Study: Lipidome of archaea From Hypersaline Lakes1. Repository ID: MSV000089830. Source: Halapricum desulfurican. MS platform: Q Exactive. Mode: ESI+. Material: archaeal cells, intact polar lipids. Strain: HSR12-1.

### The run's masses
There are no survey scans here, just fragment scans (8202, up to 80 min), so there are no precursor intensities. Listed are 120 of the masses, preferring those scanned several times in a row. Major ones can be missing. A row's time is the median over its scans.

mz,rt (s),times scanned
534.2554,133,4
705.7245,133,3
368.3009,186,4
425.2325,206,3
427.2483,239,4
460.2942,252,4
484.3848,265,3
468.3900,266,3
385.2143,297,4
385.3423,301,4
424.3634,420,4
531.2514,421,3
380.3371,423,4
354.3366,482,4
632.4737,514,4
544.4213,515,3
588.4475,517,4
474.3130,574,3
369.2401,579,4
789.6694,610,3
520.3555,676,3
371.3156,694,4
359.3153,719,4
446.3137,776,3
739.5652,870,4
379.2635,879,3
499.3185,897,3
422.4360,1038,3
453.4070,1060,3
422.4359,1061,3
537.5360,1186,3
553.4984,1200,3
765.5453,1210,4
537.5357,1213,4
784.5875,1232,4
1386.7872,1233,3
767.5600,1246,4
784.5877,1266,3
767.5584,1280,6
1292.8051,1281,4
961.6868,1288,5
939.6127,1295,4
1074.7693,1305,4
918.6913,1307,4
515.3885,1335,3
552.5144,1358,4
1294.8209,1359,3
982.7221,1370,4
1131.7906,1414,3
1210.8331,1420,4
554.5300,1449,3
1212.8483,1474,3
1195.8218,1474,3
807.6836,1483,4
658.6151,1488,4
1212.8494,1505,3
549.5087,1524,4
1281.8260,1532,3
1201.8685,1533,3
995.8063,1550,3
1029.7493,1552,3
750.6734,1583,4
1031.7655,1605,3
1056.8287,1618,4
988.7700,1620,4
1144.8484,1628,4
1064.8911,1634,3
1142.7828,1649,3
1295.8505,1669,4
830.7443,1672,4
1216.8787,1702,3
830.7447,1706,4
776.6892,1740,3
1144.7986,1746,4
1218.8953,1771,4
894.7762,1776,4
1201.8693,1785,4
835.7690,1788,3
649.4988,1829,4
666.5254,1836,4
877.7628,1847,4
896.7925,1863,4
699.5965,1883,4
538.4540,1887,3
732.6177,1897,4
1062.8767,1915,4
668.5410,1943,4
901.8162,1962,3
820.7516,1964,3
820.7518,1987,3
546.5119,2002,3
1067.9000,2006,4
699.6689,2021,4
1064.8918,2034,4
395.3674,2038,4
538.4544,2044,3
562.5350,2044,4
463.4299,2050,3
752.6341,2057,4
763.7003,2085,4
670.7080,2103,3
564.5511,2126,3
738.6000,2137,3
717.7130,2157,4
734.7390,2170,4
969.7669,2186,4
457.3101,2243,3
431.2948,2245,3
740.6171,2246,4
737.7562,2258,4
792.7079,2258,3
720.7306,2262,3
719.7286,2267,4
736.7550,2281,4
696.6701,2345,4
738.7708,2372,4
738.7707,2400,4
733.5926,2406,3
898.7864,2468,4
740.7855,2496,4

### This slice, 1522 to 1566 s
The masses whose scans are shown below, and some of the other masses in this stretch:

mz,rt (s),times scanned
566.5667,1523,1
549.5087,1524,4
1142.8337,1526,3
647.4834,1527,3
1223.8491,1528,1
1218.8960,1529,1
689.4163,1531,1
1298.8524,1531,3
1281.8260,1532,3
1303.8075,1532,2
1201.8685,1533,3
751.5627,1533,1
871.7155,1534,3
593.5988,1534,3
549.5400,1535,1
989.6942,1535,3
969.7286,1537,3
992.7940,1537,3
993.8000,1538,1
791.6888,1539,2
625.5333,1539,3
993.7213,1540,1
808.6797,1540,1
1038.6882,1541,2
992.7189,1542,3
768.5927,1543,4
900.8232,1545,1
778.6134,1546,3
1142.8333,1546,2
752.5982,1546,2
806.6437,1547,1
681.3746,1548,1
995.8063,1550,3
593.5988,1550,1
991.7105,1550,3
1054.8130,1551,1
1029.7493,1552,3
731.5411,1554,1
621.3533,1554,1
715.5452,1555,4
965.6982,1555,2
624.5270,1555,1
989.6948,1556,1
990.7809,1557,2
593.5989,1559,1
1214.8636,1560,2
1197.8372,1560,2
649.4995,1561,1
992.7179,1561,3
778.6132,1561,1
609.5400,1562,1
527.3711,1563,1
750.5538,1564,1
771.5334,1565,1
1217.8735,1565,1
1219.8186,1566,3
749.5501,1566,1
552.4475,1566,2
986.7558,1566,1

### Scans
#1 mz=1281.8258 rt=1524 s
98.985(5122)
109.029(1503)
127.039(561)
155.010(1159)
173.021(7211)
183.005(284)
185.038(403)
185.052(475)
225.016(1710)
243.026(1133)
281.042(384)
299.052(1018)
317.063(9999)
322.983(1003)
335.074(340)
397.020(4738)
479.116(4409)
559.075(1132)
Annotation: Small ions: 127.039 C6H7O3+, 109.029 C6H5O2+.

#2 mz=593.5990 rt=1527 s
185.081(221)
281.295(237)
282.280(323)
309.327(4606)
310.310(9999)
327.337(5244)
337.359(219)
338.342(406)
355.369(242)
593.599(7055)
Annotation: Composition C38H77N2O2+; not identified further.

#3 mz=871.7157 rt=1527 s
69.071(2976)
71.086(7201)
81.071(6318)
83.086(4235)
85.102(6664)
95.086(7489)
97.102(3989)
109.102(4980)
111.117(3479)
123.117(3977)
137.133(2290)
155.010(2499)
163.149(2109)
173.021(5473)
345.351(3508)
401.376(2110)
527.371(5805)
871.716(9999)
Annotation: Small ions: 163.149 C12H19+, 137.133 C10H17+, 123.117 C9H15+, 111.117 C8H15+, 109.102 C8H13+, 97.102 C7H13+, 95.086 C7H11+, 85.102 C6H13+, 83.086 C6H11+, 81.071 C6H9+, 71.086 C5H11+.

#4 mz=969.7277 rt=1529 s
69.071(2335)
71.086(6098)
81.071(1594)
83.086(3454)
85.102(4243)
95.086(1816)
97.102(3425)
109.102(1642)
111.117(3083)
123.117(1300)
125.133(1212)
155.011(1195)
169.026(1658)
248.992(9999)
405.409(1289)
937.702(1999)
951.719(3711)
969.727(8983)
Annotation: Neutral losses: H2O to 951.719. Small ions: 125.133 C9H17+, 123.117 C9H15+, 111.117 C8H15+, 109.102 C8H13+, 97.102 C7H13+, 95.086 C7H11+, 85.102 C6H13+, 83.086 C6H11+, 81.071 C6H9+, 69.071 C5H9+.

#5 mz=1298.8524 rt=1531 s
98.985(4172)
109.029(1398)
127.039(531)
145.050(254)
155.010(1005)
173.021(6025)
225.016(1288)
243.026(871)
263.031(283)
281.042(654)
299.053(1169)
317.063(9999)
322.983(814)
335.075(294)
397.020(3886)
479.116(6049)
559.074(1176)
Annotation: Small ions: 127.039 C6H7O3+, 109.029 C6H5O2+.

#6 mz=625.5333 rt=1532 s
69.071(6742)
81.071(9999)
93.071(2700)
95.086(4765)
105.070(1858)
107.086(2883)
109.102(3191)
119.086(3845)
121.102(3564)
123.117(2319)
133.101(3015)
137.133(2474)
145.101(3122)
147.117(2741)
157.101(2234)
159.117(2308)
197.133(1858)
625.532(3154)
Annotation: Tentative composition C45H69O+. Estimated probability 0.58.
Peak assignments: 625.532: C45H69O+ (precursor); 197.133: C15H17+; 159.117: C12H15+; 157.101: C12H13+; 147.117: C11H15+; 145.101: C11H13+; 137.133: C10H17+; 133.101: C10H13+; 123.117: C9H15+; 121.102: C9H13+; 119.086: C9H11+; 109.102: C8H13+; 107.086: C8H11+; 105.070: C8H9+; 95.086: C7H11+; 93.071: C7H9+; 81.071: C6H9+; 69.071: C5H9+

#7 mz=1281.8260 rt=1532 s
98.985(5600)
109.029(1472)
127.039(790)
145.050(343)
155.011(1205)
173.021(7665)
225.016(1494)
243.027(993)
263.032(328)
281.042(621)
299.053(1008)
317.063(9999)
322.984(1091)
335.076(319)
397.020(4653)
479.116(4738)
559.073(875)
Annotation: Small ions: 127.039 C6H7O3+, 109.029 C6H5O2+.

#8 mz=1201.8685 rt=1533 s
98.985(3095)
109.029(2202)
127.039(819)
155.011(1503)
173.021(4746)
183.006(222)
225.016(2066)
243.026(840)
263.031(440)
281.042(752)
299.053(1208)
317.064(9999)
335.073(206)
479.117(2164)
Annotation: Small ions: 127.039 C6H7O3+, 109.029 C6H5O2+.

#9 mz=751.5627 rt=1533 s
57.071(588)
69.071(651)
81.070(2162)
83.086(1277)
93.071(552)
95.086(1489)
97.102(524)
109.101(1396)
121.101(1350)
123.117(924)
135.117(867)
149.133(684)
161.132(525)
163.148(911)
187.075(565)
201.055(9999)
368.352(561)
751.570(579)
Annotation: Small ions: 135.117 C10H15+, 123.117 C9H15+, 121.101 C9H13+, 109.101 C8H13+, 97.102 C7H13+, 95.086 C7H11+, 93.071 C7H9+, 83.086 C6H11+, 81.070 C6H9+, 69.071 C5H9+.

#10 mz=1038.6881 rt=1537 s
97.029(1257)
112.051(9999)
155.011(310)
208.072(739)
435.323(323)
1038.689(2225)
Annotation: [M+H]+ of C52H101N3O13P2; a weak lead is CDP-2,3-bis-O-(phytanyl)-glycerol, CC(C)CCCC(C)CCCC(C)CCCC(C)CCOCC(COP(=O)(O)OP(=O)(O)OCC1OC(n2ccc(N)nc2=O)C(O)C1O)OCCC(C)CCCC(C)CCCC(C)CCCC(C)C or something close to it. Estimated probability 0.51.
Candidates for C52H101N3O13P2 [M+H]+, with the chance of each: 30% CDP-2,3-bis-O-(phytanyl)-glycerol, CC(C)CCCC(C)CCCC(C)CCCC(C)CCOCC(COP(=O)(O)OP(=O)(O)OCC1OC(n2ccc(N)nc2=O)C(O)C1O)OCCC(C)CCCC(C)CCCC(C)CCCC(C)C; 70% none of these
Peak assignments: 1038.689: C52H102N3O13P2+ (precursor); 208.072: C9H10N3O3+; 112.051: C4H6N3O+; 97.029: C5H5O2+

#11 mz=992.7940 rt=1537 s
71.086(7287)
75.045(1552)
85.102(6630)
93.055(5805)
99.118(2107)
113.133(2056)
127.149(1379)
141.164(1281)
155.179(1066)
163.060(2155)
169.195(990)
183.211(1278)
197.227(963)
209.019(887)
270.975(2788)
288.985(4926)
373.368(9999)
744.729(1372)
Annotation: Small ions: 169.195 C12H25+, 127.149 C9H19+, 113.133 C8H17+, 99.118 C7H15+, 93.055 C3H9O3+, 85.102 C6H13+, 75.045 C3H7O2+.

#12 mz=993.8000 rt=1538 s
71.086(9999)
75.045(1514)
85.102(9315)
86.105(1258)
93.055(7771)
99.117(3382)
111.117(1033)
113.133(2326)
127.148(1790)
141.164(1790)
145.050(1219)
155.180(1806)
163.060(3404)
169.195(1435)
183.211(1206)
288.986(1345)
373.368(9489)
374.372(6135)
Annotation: Small ions: 169.195 C12H25+, 155.180 C11H23+, 127.148 C9H19+, 113.133 C8H17+, 111.117 C8H15+, 99.117 C7H15+, 93.055 C3H9O3+, 85.102 C6H13+, 75.045 C3H7O2+.

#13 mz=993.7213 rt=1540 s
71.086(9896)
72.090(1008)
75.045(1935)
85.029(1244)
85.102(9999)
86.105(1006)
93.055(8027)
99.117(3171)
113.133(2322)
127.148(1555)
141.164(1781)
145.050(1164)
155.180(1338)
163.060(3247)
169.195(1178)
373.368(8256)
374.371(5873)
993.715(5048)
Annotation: Small ions: 127.148 C9H19+, 113.133 C8H17+, 99.117 C7H15+, 93.055 C3H9O3+, 85.102 C6H13+, 85.029 C4H5O2+, 75.045 C3H7O2+, 71.086 C5H11+.

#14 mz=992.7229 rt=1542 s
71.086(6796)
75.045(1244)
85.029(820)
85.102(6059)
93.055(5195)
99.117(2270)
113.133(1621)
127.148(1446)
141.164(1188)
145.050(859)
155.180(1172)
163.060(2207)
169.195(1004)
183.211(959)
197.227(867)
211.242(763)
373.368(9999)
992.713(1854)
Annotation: Small ions: 127.148 C9H19+, 113.133 C8H17+, 99.117 C7H15+, 93.055 C3H9O3+, 85.102 C6H13+, 85.029 C4H5O2+, 75.045 C3H7O2+, 71.086 C5H11+.

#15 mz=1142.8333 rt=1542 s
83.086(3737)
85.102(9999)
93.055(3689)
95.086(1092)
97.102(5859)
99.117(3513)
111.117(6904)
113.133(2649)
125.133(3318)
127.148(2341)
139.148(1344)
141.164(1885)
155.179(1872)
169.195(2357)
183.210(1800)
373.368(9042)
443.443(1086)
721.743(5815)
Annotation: Small ions: 169.195 C12H25+, 125.133 C9H17+, 113.133 C8H17+, 111.117 C8H15+, 99.117 C7H15+, 97.102 C7H13+, 95.086 C7H11+, 93.055 C3H9O3+, 85.102 C6H13+, 83.086 C6H11+.

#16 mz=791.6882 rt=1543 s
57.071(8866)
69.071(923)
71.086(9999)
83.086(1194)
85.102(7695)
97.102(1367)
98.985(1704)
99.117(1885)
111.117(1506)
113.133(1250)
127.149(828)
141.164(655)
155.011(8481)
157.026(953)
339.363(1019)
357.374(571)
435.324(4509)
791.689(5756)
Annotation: Small ions: 141.164 C10H21+, 127.149 C9H19+, 113.133 C8H17+, 111.117 C8H15+, 99.117 C7H15+, 97.102 C7H13+, 85.102 C6H13+, 83.086 C6H11+.

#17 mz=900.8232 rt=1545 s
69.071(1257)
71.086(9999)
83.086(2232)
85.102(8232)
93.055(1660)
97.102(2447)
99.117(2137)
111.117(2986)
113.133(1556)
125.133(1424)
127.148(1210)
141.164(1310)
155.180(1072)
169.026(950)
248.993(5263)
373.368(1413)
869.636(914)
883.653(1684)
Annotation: Small ions: 155.180 C11H23+, 127.148 C9H19+, 125.133 C9H17+, 113.133 C8H17+, 111.117 C8H15+, 99.117 C7H15+, 97.102 C7H13+, 93.055 C3H9O3+, 85.102 C6H13+, 83.086 C6H11+, 69.071 C5H9+.

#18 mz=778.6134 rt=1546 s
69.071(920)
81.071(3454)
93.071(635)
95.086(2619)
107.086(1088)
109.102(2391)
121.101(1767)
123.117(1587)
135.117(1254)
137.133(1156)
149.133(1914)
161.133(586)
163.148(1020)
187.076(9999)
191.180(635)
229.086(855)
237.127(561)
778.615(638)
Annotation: Small ions: 137.133 C10H17+, 135.117 C10H15+, 123.117 C9H15+, 121.101 C9H13+, 109.102 C8H13+, 107.086 C8H11+, 95.086 C7H11+, 93.071 C7H9+, 81.071 C6H9+.

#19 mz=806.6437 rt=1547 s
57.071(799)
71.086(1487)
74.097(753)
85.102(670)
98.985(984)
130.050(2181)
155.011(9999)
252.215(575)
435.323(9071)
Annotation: Small ions: 130.050 C5H8NO3+, 85.102 C6H13+, 74.097 C4H12N+, 71.086 C5H11+.

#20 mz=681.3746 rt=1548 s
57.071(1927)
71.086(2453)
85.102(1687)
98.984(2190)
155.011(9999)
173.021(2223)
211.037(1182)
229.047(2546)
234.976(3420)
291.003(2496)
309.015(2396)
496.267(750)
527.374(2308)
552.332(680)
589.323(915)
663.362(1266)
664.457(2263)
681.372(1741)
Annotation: Small ions: 85.102 C6H13+.

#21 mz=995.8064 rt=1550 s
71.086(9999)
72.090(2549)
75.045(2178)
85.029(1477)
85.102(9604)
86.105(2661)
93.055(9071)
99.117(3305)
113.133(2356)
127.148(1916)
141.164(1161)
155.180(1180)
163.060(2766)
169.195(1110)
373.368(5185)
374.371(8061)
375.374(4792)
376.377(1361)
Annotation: Small ions: 141.164 C10H21+, 127.148 C9H19+, 113.133 C8H17+, 99.117 C7H15+, 93.055 C3H9O3+, 85.102 C6H13+, 85.029 C4H5O2+, 75.045 C3H7O2+, 71.086 C5H11+.

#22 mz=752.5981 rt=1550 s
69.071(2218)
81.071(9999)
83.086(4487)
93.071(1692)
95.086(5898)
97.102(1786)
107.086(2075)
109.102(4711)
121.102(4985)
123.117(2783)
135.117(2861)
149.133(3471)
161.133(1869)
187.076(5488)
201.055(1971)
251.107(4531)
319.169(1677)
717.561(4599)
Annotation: Likely formula C51H74O3 ([M+NH4]+, ion C51H78NO3+). Estimated probability 0.78.
Peak assignments: 201.055: C12H9O3+; 187.076: C12H11O2+; 161.133: C12H17+; 149.133: C11H17+; 135.117: C10H15+; 123.117: C9H15+; 121.102: C9H13+; 109.102: C8H13+; 107.086: C8H11+; 97.102: C7H13+; 95.086: C7H11+; 93.071: C7H9+; 83.086: C6H11+; 81.071: C6H9+; 69.071: C5H9+

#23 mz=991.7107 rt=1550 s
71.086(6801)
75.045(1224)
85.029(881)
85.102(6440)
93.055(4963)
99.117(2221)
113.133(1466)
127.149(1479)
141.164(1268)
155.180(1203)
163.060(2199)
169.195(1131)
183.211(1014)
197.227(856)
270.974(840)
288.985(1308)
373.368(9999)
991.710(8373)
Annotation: Small ions: 155.180 C11H23+, 141.164 C10H21+, 127.149 C9H19+, 113.133 C8H17+, 99.117 C7H15+, 93.055 C3H9O3+, 85.102 C6H13+, 85.029 C4H5O2+, 75.045 C3H7O2+, 71.086 C5H11+.

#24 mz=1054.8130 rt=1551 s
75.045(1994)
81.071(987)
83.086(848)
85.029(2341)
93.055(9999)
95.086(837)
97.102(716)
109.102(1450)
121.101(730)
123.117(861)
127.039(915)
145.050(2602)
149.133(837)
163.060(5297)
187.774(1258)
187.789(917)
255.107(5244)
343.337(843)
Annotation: Small ions: 149.133 C11H17+, 123.117 C9H15+, 109.102 C8H13+, 97.102 C7H13+, 95.086 C7H11+, 93.055 C3H9O3+, 85.029 C4H5O2+, 83.086 C6H11+, 75.045 C3H7O2+.

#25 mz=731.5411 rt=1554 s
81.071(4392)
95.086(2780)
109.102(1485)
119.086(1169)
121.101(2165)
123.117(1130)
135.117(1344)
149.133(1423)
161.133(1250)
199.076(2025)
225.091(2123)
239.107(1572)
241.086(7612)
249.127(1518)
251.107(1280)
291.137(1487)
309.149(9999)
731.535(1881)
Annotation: Small ions: 161.133 C12H17+, 149.133 C11H17+, 135.117 C10H15+, 123.117 C9H15+, 121.101 C9H13+, 119.086 C9H11+, 109.102 C8H13+, 95.086 C7H11+, 81.071 C6H9+.

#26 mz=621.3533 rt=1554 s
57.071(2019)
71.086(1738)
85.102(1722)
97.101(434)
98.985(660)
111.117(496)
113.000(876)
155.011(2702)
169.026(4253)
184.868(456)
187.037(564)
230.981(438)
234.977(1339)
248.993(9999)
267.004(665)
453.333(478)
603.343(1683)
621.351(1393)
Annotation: Likely formula C27H58O11P2 ([M+H]+, ion C27H59O11P2+). Estimated probability 0.94.
Peak assignments: 621.351: C27H59O11P2+ (precursor); 267.004: C4H13O9P2+; 248.993: C4H11O8P2+; 187.037: C4H12O6P+; 169.026: C4H10O5P+; 155.011: C3H8O5P+; 113.000: CH6O4P+; 111.117: C8H15+; 98.985: H4O4P+; 97.101: C7H13+; 85.102: C6H13+; 71.086: C5H11+; 57.071: C4H9+

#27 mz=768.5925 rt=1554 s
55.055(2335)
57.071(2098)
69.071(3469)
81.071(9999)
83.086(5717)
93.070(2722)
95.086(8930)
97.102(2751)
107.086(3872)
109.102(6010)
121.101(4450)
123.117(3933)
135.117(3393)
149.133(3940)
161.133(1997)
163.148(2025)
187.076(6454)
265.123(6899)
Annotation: Likely formula C51H74O4 ([M+NH4]+, ion C51H78NO4+). Estimated probability 0.76.
Peak assignments: 265.123: C18H17O2+; 187.076: C12H11O2+; 163.148: C12H19+; 161.133: C12H17+; 149.133: C11H17+; 135.117: C10H15+; 123.117: C9H15+; 121.101: C9H13+; 109.102: C8H13+; 107.086: C8H11+; 97.102: C7H13+; 95.086: C7H11+; 93.070: C7H9+; 83.086: C6H11+; 81.071: C6H9+; 69.071: C5H9+; 57.071: C4H9+; 55.055: C4H7+

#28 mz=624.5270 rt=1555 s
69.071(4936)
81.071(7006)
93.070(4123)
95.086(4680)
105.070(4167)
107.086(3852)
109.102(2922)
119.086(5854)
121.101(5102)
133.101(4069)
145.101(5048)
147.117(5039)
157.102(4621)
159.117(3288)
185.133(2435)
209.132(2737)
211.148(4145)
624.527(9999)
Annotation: Small ions: 157.102 C12H13+, 133.101 C10H13+, 121.101 C9H13+, 119.086 C9H11+, 109.102 C8H13+, 107.086 C8H11+, 105.070 C8H9+, 95.086 C7H11+, 93.070 C7H9+, 81.071 C6H9+.

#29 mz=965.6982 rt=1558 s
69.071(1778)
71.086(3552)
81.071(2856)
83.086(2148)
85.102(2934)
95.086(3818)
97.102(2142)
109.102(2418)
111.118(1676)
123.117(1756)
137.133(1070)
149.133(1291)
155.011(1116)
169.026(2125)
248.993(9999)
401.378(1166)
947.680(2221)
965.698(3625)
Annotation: Small ions: 149.133 C11H17+, 137.133 C10H17+, 123.117 C9H15+, 111.118 C8H15+, 109.102 C8H13+, 97.102 C7H13+, 95.086 C7H11+, 85.102 C6H13+, 83.086 C6H11+, 81.071 C6H9+, 71.086 C5H11+.

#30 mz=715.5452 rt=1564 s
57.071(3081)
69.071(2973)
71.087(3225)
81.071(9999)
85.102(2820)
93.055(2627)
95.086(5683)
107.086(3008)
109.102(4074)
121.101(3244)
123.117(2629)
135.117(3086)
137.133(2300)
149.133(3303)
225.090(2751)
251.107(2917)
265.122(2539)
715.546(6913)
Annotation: Tentative composition C51H71O2+. Estimated probability 0.63.
Peak assignments: 715.546: C51H71O2+ (precursor); 251.107: C17H15O2+; 149.133: C11H17+; 137.133: C10H17+; 135.117: C10H15+; 123.117: C9H15+; 121.101: C9H13+; 109.102: C8H13+; 107.086: C8H11+; 95.086: C7H11+; 85.102: C6H13+; 81.071: C6H9+; 71.087: C5H11+; 69.071: C5H9+; 57.071: C4H9+

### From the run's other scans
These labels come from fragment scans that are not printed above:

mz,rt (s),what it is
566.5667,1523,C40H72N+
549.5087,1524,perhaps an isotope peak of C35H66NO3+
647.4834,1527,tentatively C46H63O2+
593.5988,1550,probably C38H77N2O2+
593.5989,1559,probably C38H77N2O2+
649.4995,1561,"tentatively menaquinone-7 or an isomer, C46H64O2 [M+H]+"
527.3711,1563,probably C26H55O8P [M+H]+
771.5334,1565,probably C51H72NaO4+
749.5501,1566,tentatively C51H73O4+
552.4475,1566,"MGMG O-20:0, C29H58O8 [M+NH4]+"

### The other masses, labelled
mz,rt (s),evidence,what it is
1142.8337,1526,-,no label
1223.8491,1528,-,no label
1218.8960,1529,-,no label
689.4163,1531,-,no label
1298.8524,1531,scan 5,no label
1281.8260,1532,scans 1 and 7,no label
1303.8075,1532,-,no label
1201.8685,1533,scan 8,no label
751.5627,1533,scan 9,no label
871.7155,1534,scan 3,no label
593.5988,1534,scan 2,probably C38H77N2O2+
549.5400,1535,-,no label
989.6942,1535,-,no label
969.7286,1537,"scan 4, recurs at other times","no label (perhaps background, or a peak's tail)"
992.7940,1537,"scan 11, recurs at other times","no label (perhaps background, or a peak's tail)"
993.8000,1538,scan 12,no label
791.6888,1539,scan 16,no label
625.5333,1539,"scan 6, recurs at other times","tentatively C45H69O+ (perhaps background, or a peak's tail)"
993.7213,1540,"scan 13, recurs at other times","no label (perhaps background, or a peak's tail)"
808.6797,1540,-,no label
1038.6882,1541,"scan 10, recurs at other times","tentatively CDP-2,3-bis-O-(phytanyl)-glycerol or an isomer, C52H101N3O13P2 [M+H]+ (perhaps background, or a peak's tail)"
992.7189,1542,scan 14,no label
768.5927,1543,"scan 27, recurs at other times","probably C51H74O4 [M+NH4]+ (perhaps background, or a peak's tail)"
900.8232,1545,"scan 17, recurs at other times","no label (perhaps background, or a peak's tail)"
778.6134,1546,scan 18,no label
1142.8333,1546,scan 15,no label
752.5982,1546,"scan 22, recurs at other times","probably C51H74O3 [M+NH4]+ (perhaps background, or a peak's tail)"
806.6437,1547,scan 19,no label
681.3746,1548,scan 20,no label
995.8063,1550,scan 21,no label
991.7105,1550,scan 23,no label
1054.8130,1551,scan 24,no label
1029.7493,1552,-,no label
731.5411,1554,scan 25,no label
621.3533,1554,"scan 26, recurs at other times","probably C27H58O11P2 [M+H]+ (perhaps background, or a peak's tail)"
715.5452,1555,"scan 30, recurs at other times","tentatively C51H71O2+ (perhaps background, or a peak's tail)"
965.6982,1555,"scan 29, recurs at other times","no label (perhaps background, or a peak's tail)"
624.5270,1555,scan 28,no label
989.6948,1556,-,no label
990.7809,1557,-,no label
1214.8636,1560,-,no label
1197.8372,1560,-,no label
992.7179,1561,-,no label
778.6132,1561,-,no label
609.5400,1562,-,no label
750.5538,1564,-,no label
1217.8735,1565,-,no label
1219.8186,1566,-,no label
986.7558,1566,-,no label